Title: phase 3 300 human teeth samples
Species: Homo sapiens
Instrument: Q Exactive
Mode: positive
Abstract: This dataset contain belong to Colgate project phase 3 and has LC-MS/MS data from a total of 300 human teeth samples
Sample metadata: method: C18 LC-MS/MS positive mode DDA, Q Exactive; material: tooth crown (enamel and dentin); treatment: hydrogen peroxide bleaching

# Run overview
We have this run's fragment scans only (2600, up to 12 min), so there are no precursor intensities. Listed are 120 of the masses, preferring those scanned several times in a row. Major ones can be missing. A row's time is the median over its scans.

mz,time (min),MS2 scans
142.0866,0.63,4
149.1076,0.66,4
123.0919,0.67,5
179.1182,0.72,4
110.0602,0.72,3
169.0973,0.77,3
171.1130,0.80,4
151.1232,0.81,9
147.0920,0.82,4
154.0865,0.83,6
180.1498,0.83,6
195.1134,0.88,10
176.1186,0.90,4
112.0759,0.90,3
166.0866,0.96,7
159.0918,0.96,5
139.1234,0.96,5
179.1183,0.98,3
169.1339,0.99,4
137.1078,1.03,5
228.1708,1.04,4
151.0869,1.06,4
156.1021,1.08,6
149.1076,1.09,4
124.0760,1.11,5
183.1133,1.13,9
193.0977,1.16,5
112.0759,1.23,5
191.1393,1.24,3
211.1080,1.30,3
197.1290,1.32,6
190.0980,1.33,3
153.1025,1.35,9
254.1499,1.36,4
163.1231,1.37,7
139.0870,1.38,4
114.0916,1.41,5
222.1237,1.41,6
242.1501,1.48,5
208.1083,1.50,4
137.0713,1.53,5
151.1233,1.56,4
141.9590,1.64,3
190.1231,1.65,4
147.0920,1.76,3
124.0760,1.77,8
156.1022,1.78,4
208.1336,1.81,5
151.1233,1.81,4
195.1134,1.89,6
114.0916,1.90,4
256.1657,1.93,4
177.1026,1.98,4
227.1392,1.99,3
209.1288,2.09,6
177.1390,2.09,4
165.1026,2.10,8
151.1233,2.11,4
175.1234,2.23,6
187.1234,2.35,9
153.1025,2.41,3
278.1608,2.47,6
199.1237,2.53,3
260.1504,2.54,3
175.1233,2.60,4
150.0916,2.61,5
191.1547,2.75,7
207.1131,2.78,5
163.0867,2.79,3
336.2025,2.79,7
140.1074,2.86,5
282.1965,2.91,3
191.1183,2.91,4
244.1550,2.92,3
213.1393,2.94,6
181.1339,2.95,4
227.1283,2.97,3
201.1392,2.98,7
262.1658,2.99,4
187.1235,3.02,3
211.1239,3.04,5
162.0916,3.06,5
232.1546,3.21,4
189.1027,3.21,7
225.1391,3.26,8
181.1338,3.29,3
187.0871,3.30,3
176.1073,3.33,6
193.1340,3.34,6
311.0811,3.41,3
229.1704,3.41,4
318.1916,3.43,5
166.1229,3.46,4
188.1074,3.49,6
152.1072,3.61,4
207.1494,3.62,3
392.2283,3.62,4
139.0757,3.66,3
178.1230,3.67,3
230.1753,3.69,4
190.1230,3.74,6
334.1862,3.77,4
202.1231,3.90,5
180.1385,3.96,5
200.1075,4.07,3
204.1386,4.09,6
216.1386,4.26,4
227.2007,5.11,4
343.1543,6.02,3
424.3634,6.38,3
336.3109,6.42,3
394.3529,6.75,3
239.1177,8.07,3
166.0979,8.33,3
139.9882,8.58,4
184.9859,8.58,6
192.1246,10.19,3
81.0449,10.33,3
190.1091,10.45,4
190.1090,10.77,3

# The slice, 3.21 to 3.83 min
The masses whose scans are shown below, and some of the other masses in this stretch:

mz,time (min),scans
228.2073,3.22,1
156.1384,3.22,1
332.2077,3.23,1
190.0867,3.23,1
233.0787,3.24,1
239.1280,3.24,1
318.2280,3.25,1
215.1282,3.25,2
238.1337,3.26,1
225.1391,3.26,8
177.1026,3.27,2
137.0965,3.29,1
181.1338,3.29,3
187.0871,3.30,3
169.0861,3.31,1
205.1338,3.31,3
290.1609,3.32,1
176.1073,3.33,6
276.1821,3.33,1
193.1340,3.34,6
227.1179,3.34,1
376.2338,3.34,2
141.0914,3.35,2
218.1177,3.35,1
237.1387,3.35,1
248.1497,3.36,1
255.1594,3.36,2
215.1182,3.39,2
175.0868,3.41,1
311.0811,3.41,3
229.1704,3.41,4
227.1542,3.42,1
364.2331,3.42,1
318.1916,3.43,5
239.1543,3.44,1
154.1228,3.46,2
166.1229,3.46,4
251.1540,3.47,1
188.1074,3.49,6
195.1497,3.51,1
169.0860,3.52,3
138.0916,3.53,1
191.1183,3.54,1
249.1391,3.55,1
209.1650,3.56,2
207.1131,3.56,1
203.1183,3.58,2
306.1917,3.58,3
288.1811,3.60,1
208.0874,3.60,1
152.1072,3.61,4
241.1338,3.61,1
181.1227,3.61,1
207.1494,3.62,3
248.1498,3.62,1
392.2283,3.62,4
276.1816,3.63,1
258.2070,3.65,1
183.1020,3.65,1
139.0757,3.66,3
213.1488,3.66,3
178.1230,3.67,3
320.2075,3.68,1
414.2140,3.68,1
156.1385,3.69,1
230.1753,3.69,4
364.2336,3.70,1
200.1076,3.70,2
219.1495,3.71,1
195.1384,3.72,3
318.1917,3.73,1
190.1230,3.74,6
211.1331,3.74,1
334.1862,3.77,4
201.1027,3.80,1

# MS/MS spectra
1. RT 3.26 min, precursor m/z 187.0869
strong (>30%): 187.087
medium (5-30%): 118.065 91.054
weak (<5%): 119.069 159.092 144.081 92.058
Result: Likely formula C11H10N2O ([M+H]+, ion C11H11N2O+).
Fragment ions: m/z 187.087 precursor; m/z 159.092 C10H11N2+ (CO lost); m/z 144.081 C10H10N+ (HNCO lost); m/z 118.065 C8H8N+ (C3H3NO lost); m/z 91.054 C7H7+ (C4H4N2O lost)
Possible structures for C11H10N2O [M+H]+ (probability): 0.15 4-benzylidene-2-methyl-1H-imidazol-5-one, CC1=NC(=Cc2ccccc2)C(=O)N1; 0.85 none of these

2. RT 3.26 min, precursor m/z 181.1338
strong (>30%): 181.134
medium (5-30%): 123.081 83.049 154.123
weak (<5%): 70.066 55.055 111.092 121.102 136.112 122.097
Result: Composition C10H17N2O+; not identified further.
Fragment ions: m/z 181.134 precursor; m/z 154.123 C9H16NO+ (HCN lost); m/z 136.112 C9H14N+ (CH3NO lost); m/z 123.081 C8H11O+ (C2H6N2 lost); m/z 122.097 C8H12N+ (C2H5NO lost); m/z 121.102 C9H13+ (CH4N2O lost); m/z 111.092 C6H11N2+ (C4H6O lost); m/z 83.049 C5H7O+ (C5H10N2 lost); m/z 70.066 C4H8N+; m/z 55.055 C4H7+

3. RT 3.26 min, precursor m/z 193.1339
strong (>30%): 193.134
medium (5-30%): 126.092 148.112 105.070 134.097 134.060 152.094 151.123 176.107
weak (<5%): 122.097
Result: Tentative composition C11H17N2O+.
Fragment ions: m/z 193.134 precursor; m/z 176.107 C11H14NO+ (NH3 lost); m/z 152.094 C8H12N2O+•; m/z 151.123 C9H15N2+ (C2H2O lost); m/z 148.112 C10H14N+ (CH3NO lost); m/z 134.097 C9H12N+ (C2H5NO lost); m/z 134.060 C8H8NO+ (C3H9N lost); m/z 126.092 C7H12NO+ (C4H5N lost); m/z 122.097 C8H12N+ (C3H5NO lost); m/z 105.070 C8H9+ (C3H8N2O lost)

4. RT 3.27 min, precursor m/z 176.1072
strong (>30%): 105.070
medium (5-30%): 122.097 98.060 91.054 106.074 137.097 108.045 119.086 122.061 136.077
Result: Composition C11H14NO+; not identified further.
Fragment ions: m/z 137.097 C9H13O+ (C2HN lost); m/z 136.077 C8H10NO+ (C3H4 lost); m/z 122.097 C8H12N+ (C3H2O lost); m/z 122.061 C7H8NO+ (C4H6 lost); m/z 119.086 C9H11+ (C2H3NO lost); m/z 108.045 C6H6NO+ (C5H8 lost); m/z 105.070 C8H9+ (C3H5NO lost); m/z 98.060 C5H8NO+ (C6H6 lost); m/z 91.054 C7H7+ (C4H7NO lost)

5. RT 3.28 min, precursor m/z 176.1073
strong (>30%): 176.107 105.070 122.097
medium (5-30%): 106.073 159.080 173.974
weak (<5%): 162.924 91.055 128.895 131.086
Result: Likely formula C11H13NO ([M+H]+, ion C11H14NO+).
Fragment ions: m/z 176.107 precursor; m/z 159.080 C11H11O+ (NH3 lost); m/z 131.086 C10H11+ (CH3NO lost); m/z 122.097 C8H12N+ (C3H2O lost); m/z 105.070 C8H9+ (C3H5NO lost); m/z 91.055 C7H7+ (C4H7NO lost)
Possible structures for C11H13NO [M+H]+ (probability): 0.30 C3 1 N-Acyl 2-phenylethylamine, C=CC(=O)NCCc1ccccc1; 0.70 none of these

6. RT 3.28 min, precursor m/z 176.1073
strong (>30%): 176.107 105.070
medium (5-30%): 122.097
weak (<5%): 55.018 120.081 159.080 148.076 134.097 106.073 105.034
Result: Composition C11H14NO+; not identified further.
Fragment ions: m/z 176.107 precursor; m/z 159.080 C11H11O+ (NH3 lost); m/z 148.076 C9H10NO+ (C2H4 lost); m/z 134.097 C9H12N+ (C2H2O lost); m/z 122.097 C8H12N+ (C3H2O lost); m/z 120.081 C8H10N+ (C3H4O lost); m/z 105.070 C8H9+ (C3H5NO lost); m/z 55.018 C3H3O+

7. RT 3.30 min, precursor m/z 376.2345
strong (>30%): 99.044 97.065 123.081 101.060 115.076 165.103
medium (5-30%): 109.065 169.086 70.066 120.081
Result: Composition C18H34NO7+; not identified further.
Fragment ions: m/z 169.086 C9H13O3+; m/z 123.081 C8H11O+; m/z 115.076 C6H11O2+; m/z 109.065 C7H9O+; m/z 101.060 C5H9O2+; m/z 99.044 C5H7O2+; m/z 97.065 C6H9O+

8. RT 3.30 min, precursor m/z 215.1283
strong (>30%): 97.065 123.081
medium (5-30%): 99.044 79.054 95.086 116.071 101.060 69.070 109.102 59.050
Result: Likely formula C11H18O4 ([M+H]+, ion C11H19O4+).
Fragment ions: m/z 123.081 C8H11O+ (C3H8O3 lost); m/z 109.102 C8H13+; m/z 101.060 C5H9O2+; m/z 99.044 C5H7O2+; m/z 97.065 C6H9O+; m/z 95.086 C7H11+; m/z 79.054 C6H7+; m/z 69.070 C5H9+; m/z 59.050 C3H7O+

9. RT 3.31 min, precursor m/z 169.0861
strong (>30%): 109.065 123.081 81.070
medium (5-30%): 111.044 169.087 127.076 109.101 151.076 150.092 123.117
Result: Composition C9H13O3+; not identified further.
Fragment ions: m/z 169.087 precursor; m/z 151.076 C9H11O2+ (H2O lost); m/z 127.076 C7H11O2+ (C2H2O lost); m/z 123.081 C8H11O+ (CH2O2 lost); m/z 111.044 C6H7O2+ (C3H6O lost); m/z 109.065 C7H9O+ (C2H4O2 lost); m/z 81.070 C6H9+ (C3H4O3 lost)

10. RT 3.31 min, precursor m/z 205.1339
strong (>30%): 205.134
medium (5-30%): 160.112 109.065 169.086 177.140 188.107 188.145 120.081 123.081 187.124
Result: Composition C12H17N2O+; not identified further.
Fragment ions: m/z 205.134 precursor; m/z 188.107 C12H14NO+ (NH3 lost); m/z 187.124 C12H15N2+ (H2O lost); m/z 177.140 C11H17N2+ (CO lost); m/z 160.112 C11H14N+ (CH3NO lost); m/z 123.081 C8H11O+ (C4H6N2 lost); m/z 120.081 C8H10N+ (C4H7NO lost); m/z 109.065 C7H9O+ (C5H8N2 lost)

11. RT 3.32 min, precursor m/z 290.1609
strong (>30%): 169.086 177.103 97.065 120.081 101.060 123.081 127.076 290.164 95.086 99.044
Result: Composition C13H24NO6+; not identified further.
Fragment ions: m/z 290.164 precursor; m/z 169.086 C9H13O3+; m/z 127.076 C7H11O2+; m/z 123.081 C8H11O+; m/z 101.060 C5H9O2+; m/z 99.044 C5H7O2+; m/z 97.065 C6H9O+; m/z 95.086 C7H11+

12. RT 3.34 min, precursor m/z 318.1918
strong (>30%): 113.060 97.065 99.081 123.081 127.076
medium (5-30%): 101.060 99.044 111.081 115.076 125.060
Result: Likely formula C15H24O6 ([M+NH4]+, ion C15H28NO6+).
Fragment ions: m/z 127.076 C7H11O2+; m/z 125.060 C7H9O2+; m/z 123.081 C8H11O+; m/z 115.076 C6H11O2+; m/z 113.060 C6H9O2+; m/z 111.081 C7H11O+; m/z 101.060 C5H9O2+; m/z 99.081 C6H11O+; m/z 99.044 C5H7O2+; m/z 97.065 C6H9O+

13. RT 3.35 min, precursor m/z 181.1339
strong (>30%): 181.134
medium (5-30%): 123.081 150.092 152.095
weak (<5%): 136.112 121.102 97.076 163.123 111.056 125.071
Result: Composition C10H17N2O+; not identified further.
Fragment ions: m/z 181.134 precursor; m/z 163.123 C10H15N2+ (H2O lost); m/z 152.095 C8H12N2O+•; m/z 150.092 C9H12NO+ (CH5N lost); m/z 136.112 C9H14N+ (CH3NO lost); m/z 125.071 C6H9N2O+ (C4H8 lost); m/z 123.081 C8H11O+ (C2H6N2 lost); m/z 121.102 C9H13+ (CH4N2O lost); m/z 111.056 C5H7N2O+ (C5H10 lost); m/z 97.076 C5H9N2+ (C5H8O lost)

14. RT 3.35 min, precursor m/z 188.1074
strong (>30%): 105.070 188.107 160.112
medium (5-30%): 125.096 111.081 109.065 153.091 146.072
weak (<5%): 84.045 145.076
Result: Composition C12H14NO+; not identified further.
Fragment ions: m/z 188.107 precursor; m/z 160.112 C11H14N+ (CO lost); m/z 111.081 C7H11O+ (C5H3N lost); m/z 109.065 C7H9O+ (C5H5N lost); m/z 105.070 C8H9+ (C4H5NO lost); m/z 84.045 C4H6NO+

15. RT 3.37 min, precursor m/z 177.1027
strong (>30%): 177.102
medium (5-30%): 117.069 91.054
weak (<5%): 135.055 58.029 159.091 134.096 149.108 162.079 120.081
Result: Composition C10H13N2O+; not identified further.
Fragment ions: m/z 177.102 precursor; m/z 162.079 C9H10N2O+•; m/z 159.091 C10H11N2+ (H2O lost); m/z 149.108 C9H13N2+ (CO lost); m/z 135.055 C7H7N2O+ (C3H6 lost); m/z 134.096 C9H12N+ (HNCO lost); m/z 120.081 C8H10N+ (C2H3NO lost); m/z 117.069 C9H9+ (CH4N2O lost); m/z 91.054 C7H7+ (C3H6N2O lost); m/z 58.029 C2H4NO+

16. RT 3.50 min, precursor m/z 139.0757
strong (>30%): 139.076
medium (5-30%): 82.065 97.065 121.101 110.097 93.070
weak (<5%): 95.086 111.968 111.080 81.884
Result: Likely formula C8H10O2 ([M+H]+, ion C8H11O2+).

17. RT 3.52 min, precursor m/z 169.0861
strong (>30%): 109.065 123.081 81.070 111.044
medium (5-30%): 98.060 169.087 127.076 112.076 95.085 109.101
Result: Likely formula C9H12O3 ([M+H]+, ion C9H13O3+).
Fragment ions: m/z 169.087 precursor; m/z 127.076 C7H11O2+ (C2H2O lost); m/z 123.081 C8H11O+ (CH2O2 lost); m/z 111.044 C6H7O2+ (C3H6O lost); m/z 109.065 C7H9O+ (C2H4O2 lost); m/z 95.085 C7H11+ (C2H2O3 lost); m/z 81.070 C6H9+ (C3H4O3 lost)
Possible structures for C9H12O3 [M+H]+ (probability): 0.08 3,5-dimethyl-5-(2-oxopropyl)furan-2-one, CC(=O)CC1(C)C=C(C)C(=O)O1; 0.08 3-methyl-2-(3-oxobutyl)-2H-furan-5-one, CC(=O)CCC1OC(=O)C=C1C; 0.04 CC(=O)CC1(C)OC(C)=CC1=O (in silico); 0.80 none of these

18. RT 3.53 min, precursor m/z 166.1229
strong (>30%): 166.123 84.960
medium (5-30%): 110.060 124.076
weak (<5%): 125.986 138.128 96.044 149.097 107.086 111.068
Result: Tentative composition C10H16NO+.

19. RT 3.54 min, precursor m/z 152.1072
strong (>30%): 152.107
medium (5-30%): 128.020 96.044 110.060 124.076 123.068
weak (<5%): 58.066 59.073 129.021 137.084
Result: Composition C9H14NO+; not identified further.
Fragment ions: m/z 152.107 precursor; m/z 137.084 C8H11NO+•; m/z 124.076 C7H10NO+ (C2H4 lost); m/z 123.068 C7H9NO+•; m/z 110.060 C6H8NO+ (C3H6 lost); m/z 96.044 C5H6NO+ (C4H8 lost); m/z 58.066 C3H8N+ (C6H6O lost)

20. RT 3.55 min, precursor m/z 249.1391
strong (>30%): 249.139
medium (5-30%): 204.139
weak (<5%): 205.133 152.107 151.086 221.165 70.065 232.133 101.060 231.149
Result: By mass alone: 70.065 C4H8N+. Possible markers: 70.065 (proline immonium).

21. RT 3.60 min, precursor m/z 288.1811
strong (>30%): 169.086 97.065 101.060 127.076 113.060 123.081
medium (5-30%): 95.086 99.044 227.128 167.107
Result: Likely formula C14H22O5 ([M+NH4]+, ion C14H26NO5+).
Fragment ions: m/z 227.128 C12H19O4+ (C2H7NO lost); m/z 169.086 C9H13O3+; m/z 167.107 C10H15O2+; m/z 127.076 C7H11O2+; m/z 123.081 C8H11O+; m/z 113.060 C6H9O2+; m/z 101.060 C5H9O2+; m/z 99.044 C5H7O2+; m/z 97.065 C6H9O+; m/z 95.086 C7H11+

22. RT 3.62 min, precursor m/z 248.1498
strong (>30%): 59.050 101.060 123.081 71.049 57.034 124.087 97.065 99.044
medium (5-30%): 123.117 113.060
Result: Likely formula C11H18O5 ([M+NH4]+, ion C11H22NO5+).
Fragment ions: m/z 123.117 C9H15+; m/z 123.081 C8H11O+; m/z 113.060 C6H9O2+; m/z 101.060 C5H9O2+; m/z 99.044 C5H7O2+; m/z 97.065 C6H9O+; m/z 71.049 C4H7O+; m/z 59.050 C3H7O+; m/z 57.034 C3H5O+

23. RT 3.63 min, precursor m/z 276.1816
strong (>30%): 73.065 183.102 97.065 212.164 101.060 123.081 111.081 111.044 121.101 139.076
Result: Tentative composition C13H26NO5+. A better scan would help confirm this.
Fragment ions: m/z 212.164 C12H22NO2+ (CH2O2 + H2O lost); m/z 183.102 C10H15O3+; m/z 139.076 C8H11O2+; m/z 123.081 C8H11O+; m/z 121.101 C9H13+; m/z 111.081 C7H11O+; m/z 111.044 C6H7O2+; m/z 101.060 C5H9O2+; m/z 97.065 C6H9O+; m/z 73.065 C4H9O+

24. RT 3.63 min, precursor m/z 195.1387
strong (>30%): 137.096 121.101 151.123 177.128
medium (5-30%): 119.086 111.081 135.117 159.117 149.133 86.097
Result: Neutral losses: H2O to 177.128, 2 H2O to 159.117, CH2O2 to 149.133, C2H4O2 to 135.117. By mass alone: 151.123 C9H15N2+, 149.133 C11H17+, 137.096 C9H13O+, 135.117 C10H15+, 121.101 C9H13+, 119.086 C9H11+, 111.081 C7H11O+, 86.097 C5H12N+. Possible markers: 86.097 (leucine or isoleucine immonium).

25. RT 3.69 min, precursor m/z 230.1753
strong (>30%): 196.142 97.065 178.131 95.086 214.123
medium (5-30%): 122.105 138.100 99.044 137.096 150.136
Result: Likely formula C12H20O3 ([M+NH4]+, ion C12H24NO3+).
Fragment ions: m/z 137.096 C9H13O+; m/z 99.044 C5H7O2+; m/z 97.065 C6H9O+; m/z 95.086 C7H11+

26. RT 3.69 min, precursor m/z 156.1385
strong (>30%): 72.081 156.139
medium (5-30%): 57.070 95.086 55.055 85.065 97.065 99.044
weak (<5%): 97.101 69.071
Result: Likely formula C9H17NO ([M+H]+, ion C9H18NO+).
Fragment ions: m/z 156.139 precursor; m/z 97.065 C6H9O+ (C3H9N lost); m/z 95.086 C7H11+ (C2H7NO lost); m/z 85.065 C5H9O+ (C4H9N lost); m/z 72.081 C4H10N+ (C5H8O lost); m/z 57.070 C4H9+ (C5H9NO lost); m/z 55.055 C4H7+

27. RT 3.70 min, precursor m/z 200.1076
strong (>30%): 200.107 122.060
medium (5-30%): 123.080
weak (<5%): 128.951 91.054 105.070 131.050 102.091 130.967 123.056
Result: Tentative composition C13H14NO+.
Fragment ions: m/z 200.107 precursor; m/z 131.050 C9H7O+ (C4H7N lost); m/z 123.080 C8H11O+ (C5H3N lost); m/z 122.060 C7H8NO+ (C6H6 lost); m/z 105.070 C8H9+ (C5H5NO lost); m/z 91.054 C7H7+

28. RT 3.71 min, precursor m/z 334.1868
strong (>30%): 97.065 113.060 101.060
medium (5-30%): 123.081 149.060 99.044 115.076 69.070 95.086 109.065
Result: Likely formula C15H24O7 ([M+NH4]+, ion C15H28NO7+).
Fragment ions: m/z 149.060 C9H9O2+; m/z 123.081 C8H11O+; m/z 115.076 C6H11O2+; m/z 113.060 C6H9O2+; m/z 109.065 C7H9O+; m/z 101.060 C5H9O2+; m/z 99.044 C5H7O2+; m/z 97.065 C6H9O+; m/z 95.086 C7H11+; m/z 69.070 C5H9+

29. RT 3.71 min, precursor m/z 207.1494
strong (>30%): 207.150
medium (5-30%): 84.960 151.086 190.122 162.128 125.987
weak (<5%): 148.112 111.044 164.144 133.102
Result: Tentative composition C12H19N2O+.
Fragment ions: m/z 207.150 precursor; m/z 190.122 C12H16NO+ (NH3 lost); m/z 164.144 C11H18N+ (HNCO lost); m/z 162.128 C11H16N+ (CH3NO lost); m/z 151.086 C8H11N2O+ (C4H8 lost); m/z 148.112 C10H14N+ (C2H5NO lost); m/z 133.102 C10H13+ (C2H6N2O lost)
Possible structures for C12H18N2O [M+H]+ (probability): 0.07 CC12CCC(C3CC(=O)NN=C31)C2(C)C; 0.04 Agrocybenine, CC1=C2NC(C)(C)CC2=NC(C)(C)C1=O; 0.89 none of these

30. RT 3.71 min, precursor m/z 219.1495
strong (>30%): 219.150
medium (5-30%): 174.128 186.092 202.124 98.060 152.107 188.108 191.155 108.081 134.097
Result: Composition C13H19N2O+; not identified further. A better scan would help confirm this.
Fragment ions: m/z 219.150 precursor; m/z 191.155 C12H19N2+ (CO lost); m/z 188.108 C12H14NO+ (CH5N lost); m/z 174.128 C12H16N+ (CH3NO lost); m/z 152.107 C9H14NO+ (C4H5N lost); m/z 134.097 C9H12N+ (C4H7NO lost); m/z 108.081 C7H10N+; m/z 98.060 C5H8NO+

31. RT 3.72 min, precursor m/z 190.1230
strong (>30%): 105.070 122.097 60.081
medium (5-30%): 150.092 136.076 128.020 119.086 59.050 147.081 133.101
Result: Likely formula C12H15NO ([M+H]+, ion C12H16NO+).
Fragment ions: m/z 150.092 C9H12NO+ (C3H4 lost); m/z 147.081 C10H11O+ (C2H5N lost); m/z 136.076 C8H10NO+ (C4H6 lost); m/z 133.101 C10H13+ (C2H3NO lost); m/z 122.097 C8H12N+ (C4H4O lost); m/z 119.086 C9H11+ (C3H5NO lost); m/z 105.070 C8H9+ (C4H7NO lost); m/z 60.081 C3H10N+; m/z 59.050 C3H7O+

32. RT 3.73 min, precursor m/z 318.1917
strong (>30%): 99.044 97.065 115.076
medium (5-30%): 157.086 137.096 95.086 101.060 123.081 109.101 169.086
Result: Likely formula C15H24O6 ([M+NH4]+, ion C15H28NO6+).
Fragment ions: m/z 169.086 C9H13O3+; m/z 157.086 C8H13O3+; m/z 137.096 C9H13O+; m/z 123.081 C8H11O+; m/z 115.076 C6H11O2+; m/z 109.101 C8H13+; m/z 101.060 C5H9O2+; m/z 99.044 C5H7O2+; m/z 97.065 C6H9O+; m/z 95.086 C7H11+
Possible structures for C15H24O6 [M+NH4]+ (probability): 0.11 CC=COC1C(C2COC(C)(C)O2)OC2OC(C)(C)OC21; 0.89 none of these

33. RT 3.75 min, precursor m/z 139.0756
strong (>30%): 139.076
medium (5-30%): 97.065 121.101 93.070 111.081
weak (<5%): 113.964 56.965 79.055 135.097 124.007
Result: Composition C8H11O2+; not identified further.

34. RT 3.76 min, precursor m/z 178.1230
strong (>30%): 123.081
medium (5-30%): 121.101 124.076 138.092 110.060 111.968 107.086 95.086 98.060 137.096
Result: Likely formula C11H15NO ([M+H]+, ion C11H16NO+).
Fragment ions: m/z 138.092 C8H12NO+ (C3H4 lost); m/z 137.096 C9H13O+ (C2H3N lost); m/z 124.076 C7H10NO+ (C4H6 lost); m/z 123.081 C8H11O+ (C3H5N lost); m/z 121.101 C9H13+ (C2H3NO lost); m/z 110.060 C6H8NO+ (C5H8 lost); m/z 107.086 C8H11+ (C3H5NO lost); m/z 98.060 C5H8NO+ (C6H8 lost); m/z 95.086 C7H11+ (C4H5NO lost)

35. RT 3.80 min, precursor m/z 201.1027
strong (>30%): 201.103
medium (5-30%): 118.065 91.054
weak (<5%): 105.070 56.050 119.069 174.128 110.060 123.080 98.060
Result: Likely formula C12H12N2O ([M+H]+, ion C12H13N2O+).
Fragment ions: m/z 201.103 precursor; m/z 123.080 C8H11O+ (C4H2N2 lost); m/z 118.065 C8H8N+ (C4H5NO lost); m/z 110.060 C6H8NO+ (C6H5N lost); m/z 105.070 C8H9+ (C4H4N2O lost); m/z 98.060 C5H8NO+; m/z 91.054 C7H7+; m/z 56.050 C3H6N+
Possible structures for C12H12N2O [M+H]+ (probability): 0.38 4-benzylidene-2-ethyl-1H-imidazol-5-one, CCC1=NC(=Cc2ccccc2)C(=O)N1; 0.62 none of these

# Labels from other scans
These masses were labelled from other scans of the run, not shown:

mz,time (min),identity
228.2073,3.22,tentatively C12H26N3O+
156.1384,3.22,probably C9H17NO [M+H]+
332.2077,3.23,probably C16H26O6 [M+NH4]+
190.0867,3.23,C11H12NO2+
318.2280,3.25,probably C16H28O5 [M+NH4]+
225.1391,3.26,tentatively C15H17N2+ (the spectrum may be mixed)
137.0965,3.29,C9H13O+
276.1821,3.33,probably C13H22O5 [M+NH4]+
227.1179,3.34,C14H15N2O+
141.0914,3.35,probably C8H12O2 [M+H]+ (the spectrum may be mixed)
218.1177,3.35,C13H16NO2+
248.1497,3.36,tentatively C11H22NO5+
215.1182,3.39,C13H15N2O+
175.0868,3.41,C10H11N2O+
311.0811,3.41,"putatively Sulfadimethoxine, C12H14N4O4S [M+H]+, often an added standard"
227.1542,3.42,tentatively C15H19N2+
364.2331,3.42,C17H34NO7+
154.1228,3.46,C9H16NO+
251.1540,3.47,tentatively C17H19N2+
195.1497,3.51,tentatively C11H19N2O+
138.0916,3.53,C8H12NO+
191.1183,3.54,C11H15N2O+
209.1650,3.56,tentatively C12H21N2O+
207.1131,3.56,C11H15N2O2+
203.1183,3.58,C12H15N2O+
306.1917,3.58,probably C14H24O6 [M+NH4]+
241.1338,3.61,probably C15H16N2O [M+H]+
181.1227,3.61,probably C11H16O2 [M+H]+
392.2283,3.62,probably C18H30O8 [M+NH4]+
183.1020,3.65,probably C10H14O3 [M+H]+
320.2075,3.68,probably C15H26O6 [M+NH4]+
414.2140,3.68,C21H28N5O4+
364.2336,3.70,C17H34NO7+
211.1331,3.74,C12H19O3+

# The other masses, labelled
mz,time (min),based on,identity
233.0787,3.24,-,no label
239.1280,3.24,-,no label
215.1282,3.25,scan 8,probably C11H18O4 [M+H]+
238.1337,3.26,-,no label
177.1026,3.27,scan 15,C10H13N2O+
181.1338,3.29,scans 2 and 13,C10H17N2O+
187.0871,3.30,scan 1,probably C11H10N2O [M+H]+
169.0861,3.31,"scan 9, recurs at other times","C9H13O3+ (perhaps background, or a peak's tail)"
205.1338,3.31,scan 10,C12H17N2O+
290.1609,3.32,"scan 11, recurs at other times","C13H24NO6+ (perhaps background, or a peak's tail)"
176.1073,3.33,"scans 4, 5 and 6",probably C11H13NO [M+H]+
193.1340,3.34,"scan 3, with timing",probably [M+NH4]+ of the molecule that gives 176.1073 (C11H13NO)
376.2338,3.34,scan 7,C18H34NO7+
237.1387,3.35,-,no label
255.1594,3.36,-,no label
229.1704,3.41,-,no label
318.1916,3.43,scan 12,probably C15H24O6 [M+NH4]+
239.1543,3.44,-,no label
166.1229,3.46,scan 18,tentatively C10H16NO+
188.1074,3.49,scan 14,C12H14NO+
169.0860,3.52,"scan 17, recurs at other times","probably C9H12O3 [M+H]+ (perhaps background, or a peak's tail)"
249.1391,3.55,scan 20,no label
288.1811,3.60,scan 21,probably C14H22O5 [M+NH4]+
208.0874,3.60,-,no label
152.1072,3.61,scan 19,C9H14NO+
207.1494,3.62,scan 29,tentatively C12H19N2O+
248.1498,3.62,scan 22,probably C11H18O5 [M+NH4]+
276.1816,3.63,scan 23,tentatively C13H26NO5+
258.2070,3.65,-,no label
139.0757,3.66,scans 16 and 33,probably C8H10O2 [M+H]+
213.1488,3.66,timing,probably [M+H]+ of the molecule that gives 230.1753 (C12H20O3)
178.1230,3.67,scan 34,probably C11H15NO [M+H]+
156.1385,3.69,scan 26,probably C9H17NO [M+H]+
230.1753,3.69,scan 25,probably C12H20O3 [M+NH4]+
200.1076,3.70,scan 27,tentatively C13H14NO+
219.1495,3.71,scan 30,probably C13H19N2O+
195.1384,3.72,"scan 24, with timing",probably [M+H-H2O]+ of the molecule that gives 230.1753 (C12H20O3)
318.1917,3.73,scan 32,probably C15H24O6 [M+NH4]+
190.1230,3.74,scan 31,probably C12H15NO [M+H]+
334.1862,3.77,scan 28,probably C15H24O7 [M+NH4]+
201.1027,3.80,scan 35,probably C12H12N2O [M+H]+

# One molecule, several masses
- At 3.33 min, 2 masses probably come from one molecule, C11H13NO: 176.1073 [M+H]+ and 193.1340 [M+NH4]+.
- At 3.69 min, 3 masses probably come from one molecule, C12H20O3: 230.1753 [M+NH4]+, 213.1488 [M+H]+ and 195.1384 [M+H-H2O]+.